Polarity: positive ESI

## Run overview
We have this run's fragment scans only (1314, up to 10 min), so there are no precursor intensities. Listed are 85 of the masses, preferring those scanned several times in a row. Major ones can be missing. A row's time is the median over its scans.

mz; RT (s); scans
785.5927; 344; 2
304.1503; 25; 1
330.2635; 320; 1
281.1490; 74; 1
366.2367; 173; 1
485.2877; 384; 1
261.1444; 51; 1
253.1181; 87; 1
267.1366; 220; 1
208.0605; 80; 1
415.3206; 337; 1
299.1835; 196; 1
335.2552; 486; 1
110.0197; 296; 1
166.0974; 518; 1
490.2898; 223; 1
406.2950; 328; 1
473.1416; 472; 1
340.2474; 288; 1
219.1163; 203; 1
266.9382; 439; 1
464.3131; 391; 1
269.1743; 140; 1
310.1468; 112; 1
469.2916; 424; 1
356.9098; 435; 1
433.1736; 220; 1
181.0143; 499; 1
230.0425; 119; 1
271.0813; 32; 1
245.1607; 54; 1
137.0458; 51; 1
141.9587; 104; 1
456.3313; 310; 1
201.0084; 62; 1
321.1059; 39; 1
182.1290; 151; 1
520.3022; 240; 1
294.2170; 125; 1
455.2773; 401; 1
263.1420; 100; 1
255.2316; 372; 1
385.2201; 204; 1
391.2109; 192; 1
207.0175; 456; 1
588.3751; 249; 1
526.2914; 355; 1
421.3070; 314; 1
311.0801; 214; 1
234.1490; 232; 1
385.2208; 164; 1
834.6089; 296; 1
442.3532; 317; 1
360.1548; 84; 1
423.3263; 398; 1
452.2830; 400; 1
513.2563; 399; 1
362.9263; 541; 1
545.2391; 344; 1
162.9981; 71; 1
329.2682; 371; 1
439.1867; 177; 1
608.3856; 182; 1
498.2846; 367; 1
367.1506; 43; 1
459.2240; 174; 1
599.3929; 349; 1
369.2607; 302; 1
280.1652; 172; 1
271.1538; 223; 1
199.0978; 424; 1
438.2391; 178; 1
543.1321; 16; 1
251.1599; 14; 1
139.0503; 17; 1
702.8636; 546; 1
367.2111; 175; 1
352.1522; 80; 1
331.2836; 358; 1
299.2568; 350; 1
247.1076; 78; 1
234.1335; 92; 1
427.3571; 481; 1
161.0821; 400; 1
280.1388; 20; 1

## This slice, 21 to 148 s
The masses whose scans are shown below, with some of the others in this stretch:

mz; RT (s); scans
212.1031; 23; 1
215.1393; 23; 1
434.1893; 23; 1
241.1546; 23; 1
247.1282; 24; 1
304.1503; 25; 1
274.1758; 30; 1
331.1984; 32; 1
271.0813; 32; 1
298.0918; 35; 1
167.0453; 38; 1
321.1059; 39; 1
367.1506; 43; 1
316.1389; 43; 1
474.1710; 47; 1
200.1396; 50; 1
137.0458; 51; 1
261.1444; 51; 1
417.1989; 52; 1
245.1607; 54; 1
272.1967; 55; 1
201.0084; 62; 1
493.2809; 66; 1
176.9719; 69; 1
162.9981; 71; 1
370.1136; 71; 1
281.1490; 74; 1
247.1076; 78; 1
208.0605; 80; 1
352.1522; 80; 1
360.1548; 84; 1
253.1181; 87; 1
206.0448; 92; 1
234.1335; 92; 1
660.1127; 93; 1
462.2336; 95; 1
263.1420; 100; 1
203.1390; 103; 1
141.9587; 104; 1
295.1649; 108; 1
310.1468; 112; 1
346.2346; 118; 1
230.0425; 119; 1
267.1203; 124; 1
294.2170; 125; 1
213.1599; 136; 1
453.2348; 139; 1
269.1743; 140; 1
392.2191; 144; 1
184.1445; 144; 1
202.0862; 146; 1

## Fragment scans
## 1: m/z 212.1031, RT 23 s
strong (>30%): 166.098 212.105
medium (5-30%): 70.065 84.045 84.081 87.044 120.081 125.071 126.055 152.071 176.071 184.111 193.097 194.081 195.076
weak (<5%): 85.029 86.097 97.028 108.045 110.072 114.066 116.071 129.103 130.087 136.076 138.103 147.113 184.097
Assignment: Losses from the precursor: NH3 to 195.076, CH2O2 to 166.098. Fragments with one fitting formula: 138.103 C7H12N3+, 136.076 C8H10NO+, 130.087 C6H12NO2+, 129.103 C6H13N2O+, 126.055 C6H8NO2+, 125.071 C6H9N2O+, 120.081 C8H10N+, 116.071 C5H10NO2+, 108.045 C6H6NO+, 87.044 C4H7O2+, 86.097 C5H12N+, 85.029 C4H5O2+, 84.081 C5H10N+, 84.045 C4H6NO+, 70.065 C4H8N+. Formula: undetermined. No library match.

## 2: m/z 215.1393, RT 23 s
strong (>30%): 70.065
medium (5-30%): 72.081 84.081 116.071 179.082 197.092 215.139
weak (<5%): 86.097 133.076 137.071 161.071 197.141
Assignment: Ion C10H19N2O3+, likely [M+H]+ of C10H18N2O3; structure open. Confidence 0.73. Likely class: Carboxylic acids and derivatives. This scan alone may not settle the call.
Peaks: 215.139: C10H19N2O3+ precursor; 137.071: C7H9N2O+; 133.076: C8H9N2+; 116.071: C5H10NO2+ loss of C5H9NO; 86.097: C5H12N+ loss of C5H7NO3; 84.081: C5H10N+ loss of C5H9NO3; 72.081: C4H10N+ loss of C6H9NO3; 70.065: C4H8N+ loss of C6H11NO3
Candidates for C10H18N2O3 [M+H]+, with the chance of each: 0.20 H-Pro-Val-OH, CC(C)C(NC(=O)C1CCCN1)C(=O)O; 0.80 something else

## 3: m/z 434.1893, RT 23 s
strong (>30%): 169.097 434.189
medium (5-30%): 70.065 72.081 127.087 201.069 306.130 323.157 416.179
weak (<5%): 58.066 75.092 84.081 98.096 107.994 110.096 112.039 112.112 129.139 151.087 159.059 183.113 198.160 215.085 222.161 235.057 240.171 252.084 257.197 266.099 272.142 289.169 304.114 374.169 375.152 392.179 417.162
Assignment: Ion C17H32N5O4S2+, likely [M+H]+ of C17H31N5O4S2; structure open. Confidence 0.87. Likely class: Carboxylic acids and derivatives.
Peaks: 434.189: C17H32N5O4S2+ precursor; 417.162: C17H29N4O4S2+ loss of NH3; 416.179: C17H30N5O3S2+ loss of H2O; 392.179: C15H30N5O3S2+ loss of C2H2O; 375.152: C15H27N4O3S2+ loss of C2H5NO; 374.169: C15H28N5O2S2+ loss of C2H4O2; 323.157: C12H27N4O2S2+ loss of C5H5NO2; 306.130: C12H24N3O2S2+ loss of C5H8N2O2; 304.114: C12H22N3O2S2+ loss of C5H10N2O2; 289.169: C12H25N4O2S+ loss of C5H7NO2S; 272.142: C12H22N3O2S+ loss of C5H10N2O2S; 266.099: C9H20N3O2S2+ loss of C8H12N2O2; 257.197: C12H25N4O2+ loss of C5H7NO2S2; 240.171: C12H22N3O2+ loss of C5H10N2O2S2; 222.161: C12H20N3O+; 198.160: C10H20N3O+; 183.113: C9H15N2O2+; 169.097: C8H13N2O2+; 159.059: C6H11N2OS+; 151.087: C8H11N2O+; 129.139: C7H17N2+; 127.087: C6H11N2O+; 112.112: C7H14N+; 112.039: C5H6NO2+; 110.096: C7H12N+; 107.994: C2H6NS2+; 98.096: C6H12N+; 84.081: C5H10N+; 75.092: C3H11N2+; 72.081: C4H10N+; 70.065: C4H8N+; 58.066: C3H8N+

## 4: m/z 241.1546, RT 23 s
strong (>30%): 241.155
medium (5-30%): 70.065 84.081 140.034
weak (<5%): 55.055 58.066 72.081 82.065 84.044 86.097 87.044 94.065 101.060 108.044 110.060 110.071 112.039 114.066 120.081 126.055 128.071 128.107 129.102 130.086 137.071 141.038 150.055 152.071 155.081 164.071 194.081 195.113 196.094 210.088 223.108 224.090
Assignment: Best ion formula, uncertain: C12H21N2O3+. Confidence 0.79.
Peaks: 241.155: C12H21N2O3+ precursor; 195.113: C10H15N2O2+ loss of C2H6O; 164.071: C9H10NO2+; 155.081: C7H11N2O2+ loss of C5H10O; 152.071: C8H10NO2+ loss of C4H11NO; 140.034: C6H6NO3+ loss of C6H15N; 137.071: C7H9N2O+ loss of C5H12O2; 130.086: C6H12NO2+ loss of C6H9NO; 129.102: C6H13N2O+ loss of C6H8O2; 128.107: C7H14NO+ loss of C5H7NO2; 128.071: C6H10NO2+ loss of C6H11NO; 126.055: C6H8NO2+ loss of C6H13NO; 120.081: C8H10N+ loss of C4H11NO3; 112.039: C5H6NO2+ loss of C7H15NO; 110.060: C6H8NO+ loss of C6H13NO2; 108.044: C6H6NO+ loss of C6H15NO2; 101.060: C5H9O2+ loss of C7H12N2O; 94.065: C6H8N+ loss of C6H13NO3; 87.044: C4H7O2+ loss of C8H14N2O; 86.097: C5H12N+ loss of C7H9NO3; 84.081: C5H10N+ loss of C7H11NO3; 84.044: C4H6NO+ loss of C8H15NO2; 82.065: C5H8N+ loss of C7H13NO3; 72.081: C4H10N+ loss of C8H11NO3; 70.065: C4H8N+ loss of C8H13NO3; 58.066: C3H8N+ loss of C9H13NO3; 55.055: C4H7+ loss of C8H14N2O3

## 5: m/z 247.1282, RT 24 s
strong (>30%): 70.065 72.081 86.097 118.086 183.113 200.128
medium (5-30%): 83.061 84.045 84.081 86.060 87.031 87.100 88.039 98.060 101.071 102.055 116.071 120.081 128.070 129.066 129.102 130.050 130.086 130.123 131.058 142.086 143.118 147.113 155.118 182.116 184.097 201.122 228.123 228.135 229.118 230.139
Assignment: Ion C10H19N2O5+, likely [M+H]+ of C10H18N2O5; structure open. Confidence 0.94. Likely class: Carboxylic acids and derivatives.
Peaks: 229.118: C10H17N2O4+ loss of H2O; 184.097: C9H14NO3+ loss of CH5NO2; 183.113: C9H15N2O2+ loss of CH2O2 + H2O; 155.118: C8H15N2O+ loss of C2H4O4; 147.113: C6H15N2O2+ loss of C4H4O3; 143.118: C7H15N2O+ loss of C3H4O4; 142.086: C7H12NO2+ loss of C3H7NO3; 130.123: C7H16NO+ loss of C3H3NO4; 130.086: C6H12NO2+ loss of C4H7NO3; 130.050: C5H8NO3+ loss of C5H11NO2; 129.102: C6H13N2O+ loss of C4H6O4; 129.066: C5H9N2O2+ loss of C5H10O3; 128.070: C6H10NO2+ loss of C4H9NO3; 120.081: C8H10N+; 118.086: C5H12NO2+ loss of C5H7NO3; 116.071: C5H10NO2+ loss of C5H9NO3; 102.055: C4H8NO2+ loss of C6H11NO3; 101.071: C4H9N2O+ loss of C6H10O4; 98.060: C5H8NO+ loss of C5H11NO4; 88.039: C3H6NO2+ loss of C7H13NO3; 86.097: C5H12N+ loss of C5H7NO5; 86.060: C4H8NO+ loss of C6H11NO4; 84.081: C5H10N+ loss of C5H9NO5; 84.045: C4H6NO+ loss of C6H13NO4; 83.061: C4H7N2+ loss of C6H12O5; 72.081: C4H10N+ loss of C6H9NO5; 70.065: C4H8N+ loss of C6H11NO5
Candidates for C10H18N2O5 [M+H]+, with the chance of each: 0.13 Ile-Asp, CCC(C)C(N)C(=O)NC(CC(=O)O)C(=O)O; 0.11 Leu-Asp, CC(C)CC(N)C(=O)NC(CC(=O)O)C(=O)O; 0.07 Asp-Ile, CCC(C)C(NC(=O)C(N)CC(=O)O)C(=O)O; 0.69 something else

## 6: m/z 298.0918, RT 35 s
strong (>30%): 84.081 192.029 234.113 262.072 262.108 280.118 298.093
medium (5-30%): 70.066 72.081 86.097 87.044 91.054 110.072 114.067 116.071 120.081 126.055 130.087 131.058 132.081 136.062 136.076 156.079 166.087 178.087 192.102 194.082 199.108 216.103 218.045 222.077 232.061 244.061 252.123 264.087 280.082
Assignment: Ion C13H16NO7+, likely [M+H]+ of C13H15NO7; structure open. This scan alone may not settle the call. Confidence 0.72.
Peaks: 298.093: C13H16NO7+ precursor; 280.082: C13H14NO6+ loss of H2O; 262.072: C13H12NO5+ loss of 2 H2O; 244.061: C13H10NO4+ loss of 3 H2O; 232.061: C12H10NO4+; 222.077: C11H12NO4+ loss of C2H4O3; 218.045: C11H8NO4+; 194.082: C10H12NO3+ loss of C3H4O4; 192.102: C11H14NO2+ loss of C2H2O5; 192.029: C9H6NO4+ loss of C4H10O3; 178.087: C10H12NO2+ loss of C3H4O5; 166.087: C9H12NO2+ loss of C4H4O5; 136.076: C8H10NO+ loss of C5H6O6; 132.081: C9H10N+ loss of C4H6O7; 130.087: C6H12NO2+ loss of C7H4O5; 126.055: C6H8NO2+ loss of C7H8O5; 120.081: C8H10N+ loss of C5H6O7; 116.071: C5H10NO2+ loss of C8H6O5; 91.054: C7H7+; 87.044: C4H7O2+; 86.097: C5H12N+; 84.081: C5H10N+; 72.081: C4H10N+; 70.066: C4H8N+

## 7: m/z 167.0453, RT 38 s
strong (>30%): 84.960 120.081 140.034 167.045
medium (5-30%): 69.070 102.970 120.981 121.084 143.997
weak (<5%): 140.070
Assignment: Ion C7H7N2O3+, likely [M+H]+ of C7H6N2O3; structure open. Some main peaks are unassigned, so the spectrum may be mixed.

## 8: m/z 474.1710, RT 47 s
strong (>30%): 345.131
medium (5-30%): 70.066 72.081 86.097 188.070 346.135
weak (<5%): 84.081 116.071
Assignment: Tentatively Folinic acid, Nc1nc(=O)c2c([nH]1)NCC(CNc1ccc(C(=O)NC(CCC(=O)O)C(=O)O)cc1)N2C=O (C20H23N7O7, [M+H]+). Confidence 0.59.
Peaks: 345.131: C15H17N6O4+ loss of C5H7NO3; 188.070: C11H10NO2+; 116.071: C5H10NO2+; 86.097: C5H12N+; 84.081: C5H10N+; 72.081: C4H10N+; 70.066: C4H8N+
Candidates for C20H23N7O7 [M+H]+, with the chance of each: 0.59 Folinic acid, Nc1nc(=O)c2c([nH]1)NCC(CNc1ccc(C(=O)NC(CCC(=O)O)C(=O)O)cc1)N2C=O; 0.09 CN1C(=O)c2nc(N)nc(=O)n2CC1CNc1ccc(C(=O)NC(CCC(=O)O)C(=O)O)cc1; 0.08 Nc1nc(O)c2c(n1)NC(CNc1ccc(C(=O)NC(CCC(=O)O)C(=O)O)cc1)CN2C=O; 0.07 10-Formyltetrahydrofolate, Nc1nc2c(c(=O)[nH]1)NC(CN(C=O)c1ccc(C(=O)NC(CCC(=O)O)C(=O)O)cc1)CN2; 0.17 something else

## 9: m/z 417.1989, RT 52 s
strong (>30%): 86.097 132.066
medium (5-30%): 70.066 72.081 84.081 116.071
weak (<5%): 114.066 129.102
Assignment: Ion C17H29N4O8+, likely [M+H]+ of C17H28N4O8; structure open. Confidence 0.87.
Peaks: 132.066: C5H10NO3+; 129.102: C6H13N2O+; 116.071: C5H10NO2+; 114.066: C4H8N3O+; 86.097: C5H12N+; 84.081: C5H10N+; 72.081: C4H10N+; 70.066: C4H8N+

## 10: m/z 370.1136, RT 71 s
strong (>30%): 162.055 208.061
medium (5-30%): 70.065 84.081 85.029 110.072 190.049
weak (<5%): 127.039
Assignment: Ion C16H20NO9+, likely [M+H]+ of C16H19NO9; structure open. Confidence 0.89.
Peaks: 208.061: C10H10NO4+ loss of C6H10O5; 190.049: C10H8NO3+ loss of C6H12O6; 162.055: C9H8NO2+; 127.039: C6H7O3+; 85.029: C4H5O2+; 84.081: C5H10N+; 70.065: C4H8N+

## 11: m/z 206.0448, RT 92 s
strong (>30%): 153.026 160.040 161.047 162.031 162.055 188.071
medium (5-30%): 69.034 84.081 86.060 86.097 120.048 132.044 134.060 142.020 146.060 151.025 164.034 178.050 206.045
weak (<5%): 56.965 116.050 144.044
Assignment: Ion C10H8NO4+, likely [M+H]+ of C10H7NO4; structure open. Confidence 0.85.
Peaks: 206.045: C10H8NO4+ precursor; 178.050: C9H8NO3+ loss of CO; 162.055: C9H8NO2+ loss of CO2; 162.031: C9H6O3+•; 161.047: C9H7NO2+•; 160.040: C9H6NO2+ loss of CH2O2; 144.044: C9H6NO+ loss of CH2O3; 134.060: C8H8NO+ loss of C2O3; 132.044: C8H6NO+ loss of C2H2O3; 116.050: C8H6N+ loss of C2H2O4; 69.034: C4H5O+ loss of C6H3NO3

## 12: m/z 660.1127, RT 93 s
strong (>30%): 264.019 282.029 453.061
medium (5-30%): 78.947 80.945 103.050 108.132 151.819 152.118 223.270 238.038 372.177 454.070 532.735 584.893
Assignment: Fragments with one fitting formula: 152.118 C8H14N3+, 103.050 C3H7N2O2+. Formula: undetermined. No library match.

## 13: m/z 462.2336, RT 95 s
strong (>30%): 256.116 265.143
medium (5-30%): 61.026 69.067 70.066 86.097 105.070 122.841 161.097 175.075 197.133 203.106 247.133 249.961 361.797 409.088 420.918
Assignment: Ion C21H36NO10+, likely [M+NH4]+ of C21H32O10; structure open. Confidence 0.77.
Peaks: 265.143: C15H21O4+ loss of C6H15NO6; 247.133: C15H19O3+; 203.106: C13H15O2+; 197.133: C15H17+; 175.075: C11H11O2+; 161.097: C11H13O+; 105.070: C8H9+

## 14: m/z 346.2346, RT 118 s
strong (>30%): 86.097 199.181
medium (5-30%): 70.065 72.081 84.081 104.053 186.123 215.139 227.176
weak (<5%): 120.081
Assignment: Ion C16H32N3O5+, likely [M+H]+ of C16H31N3O5; structure open. Confidence 0.96. Likely class: Polypeptides.
Peaks: 227.176: C12H23N2O2+ loss of C4H9NO3; 215.139: C10H19N2O3+ loss of C6H13NO2; 199.181: C11H23N2O+ loss of C5H9NO4; 186.123: C8H16N3O2+ loss of C8H16O3; 120.081: C8H10N+; 86.097: C5H12N+; 84.081: C5H10N+; 72.081: C4H10N+; 70.065: C4H8N+

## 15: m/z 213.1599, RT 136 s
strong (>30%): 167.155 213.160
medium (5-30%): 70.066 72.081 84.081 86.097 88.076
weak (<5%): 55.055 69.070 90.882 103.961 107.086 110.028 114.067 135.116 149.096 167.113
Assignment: Ion formula C11H21N2O2+; adduct and structure open. Confidence 0.99. Likely class: Carboxylic acids and derivatives.
Peaks: 213.160: C11H21N2O2+ precursor; 167.155: C10H19N2+ loss of CH2O2; 149.096: C10H13O+; 135.116: C10H15+ loss of CH6N2O2; 107.086: C8H11+ loss of C3H10N2O2; 88.076: C4H10NO+ loss of C7H11NO; 86.097: C5H12N+ loss of C6H9NO2; 84.081: C5H10N+ loss of C6H11NO2; 72.081: C4H10N+ loss of C7H11NO2; 70.066: C4H8N+ loss of C7H13NO2; 69.070: C5H9+ loss of C6H12N2O2; 55.055: C4H7+ loss of C7H14N2O2

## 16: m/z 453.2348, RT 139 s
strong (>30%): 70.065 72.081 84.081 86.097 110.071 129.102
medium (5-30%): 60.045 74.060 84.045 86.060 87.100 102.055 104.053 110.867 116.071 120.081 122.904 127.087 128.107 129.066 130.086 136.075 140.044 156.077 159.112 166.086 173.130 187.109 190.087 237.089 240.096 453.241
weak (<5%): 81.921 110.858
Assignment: Best ion formula, uncertain: C21H33N4O7+. Another ion of the same compound would help confirm this. Confidence 0.74.
Peaks: 190.087: C11H12NO2+; 187.109: C8H15N2O3+; 166.086: C9H12NO2+; 159.112: C7H15N2O2+; 156.077: C6H10N3O2+; 136.075: C8H10NO+; 130.086: C6H12NO2+; 129.102: C6H13N2O+; 129.066: C5H9N2O2+; 128.107: C7H14NO+; 127.087: C6H11N2O+; 120.081: C8H10N+; 116.071: C5H10NO2+; 110.071: C5H8N3+; 102.055: C4H8NO2+; 86.097: C5H12N+; 86.060: C4H8NO+; 84.081: C5H10N+; 84.045: C4H6NO+; 74.060: C3H8NO+; 72.081: C4H10N+; 70.065: C4H8N+; 60.045: C2H6NO+

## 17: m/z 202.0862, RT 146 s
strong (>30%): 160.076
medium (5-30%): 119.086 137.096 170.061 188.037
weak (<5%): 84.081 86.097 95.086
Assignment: Best ion formula, uncertain: C12H12NO2+. Confidence 0.68.
Peaks: 170.061: C11H8NO+ loss of CH4O; 160.076: C10H10NO+ loss of C2H2O; 119.086: C9H11+ loss of C3HNO2

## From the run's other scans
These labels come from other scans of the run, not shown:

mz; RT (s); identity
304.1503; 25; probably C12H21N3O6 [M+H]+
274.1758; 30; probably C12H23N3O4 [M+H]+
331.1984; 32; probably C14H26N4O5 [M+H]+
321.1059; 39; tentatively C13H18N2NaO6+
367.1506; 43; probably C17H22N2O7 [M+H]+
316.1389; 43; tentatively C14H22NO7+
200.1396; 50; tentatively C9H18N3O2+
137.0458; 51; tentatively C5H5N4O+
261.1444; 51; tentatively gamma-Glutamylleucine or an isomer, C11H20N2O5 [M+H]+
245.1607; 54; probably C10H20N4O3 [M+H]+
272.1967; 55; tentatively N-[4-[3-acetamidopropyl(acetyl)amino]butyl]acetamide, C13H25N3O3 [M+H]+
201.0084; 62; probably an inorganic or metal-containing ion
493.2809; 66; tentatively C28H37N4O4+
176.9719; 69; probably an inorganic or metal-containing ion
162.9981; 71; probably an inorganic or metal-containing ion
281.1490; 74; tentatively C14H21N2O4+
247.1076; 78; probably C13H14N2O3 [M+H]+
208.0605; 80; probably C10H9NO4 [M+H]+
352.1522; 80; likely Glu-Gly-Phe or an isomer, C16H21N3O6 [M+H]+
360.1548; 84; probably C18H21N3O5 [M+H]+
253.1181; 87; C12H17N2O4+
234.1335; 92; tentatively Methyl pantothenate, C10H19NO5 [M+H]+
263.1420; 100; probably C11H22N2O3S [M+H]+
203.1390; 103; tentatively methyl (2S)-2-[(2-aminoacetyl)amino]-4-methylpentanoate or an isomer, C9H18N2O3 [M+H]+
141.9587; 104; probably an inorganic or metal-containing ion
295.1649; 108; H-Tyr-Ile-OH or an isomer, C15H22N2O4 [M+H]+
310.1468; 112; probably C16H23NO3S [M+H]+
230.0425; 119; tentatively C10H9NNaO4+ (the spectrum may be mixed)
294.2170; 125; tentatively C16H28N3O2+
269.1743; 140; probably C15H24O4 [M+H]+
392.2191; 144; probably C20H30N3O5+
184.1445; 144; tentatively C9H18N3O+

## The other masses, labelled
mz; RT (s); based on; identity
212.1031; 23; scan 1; unknown
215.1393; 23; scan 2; probably C10H18N2O3 [M+H]+
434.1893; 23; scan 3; probably C17H31N5O4S2 [M+H]+
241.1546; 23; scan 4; tentatively C12H21N2O3+
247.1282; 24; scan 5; probably C10H18N2O5 [M+H]+
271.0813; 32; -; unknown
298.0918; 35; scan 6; probably C13H15NO7 [M+H]+
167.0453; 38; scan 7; probably C7H6N2O3 [M+H]+ (the spectrum may be mixed)
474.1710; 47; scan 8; tentatively Folinic acid, C20H23N7O7 [M+H]+
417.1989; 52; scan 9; probably C17H28N4O8 [M+H]+
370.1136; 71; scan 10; probably C16H19NO9 [M+H]+
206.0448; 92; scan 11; probably C10H7NO4 [M+H]+
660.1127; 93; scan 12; unknown
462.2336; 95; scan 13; probably C21H32O10 [M+NH4]+
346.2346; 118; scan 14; probably C16H31N3O5 [M+H]+
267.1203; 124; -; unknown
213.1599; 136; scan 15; C11H21N2O2+
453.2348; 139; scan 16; tentatively C21H33N4O7+
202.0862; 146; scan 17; tentatively C12H12NO2+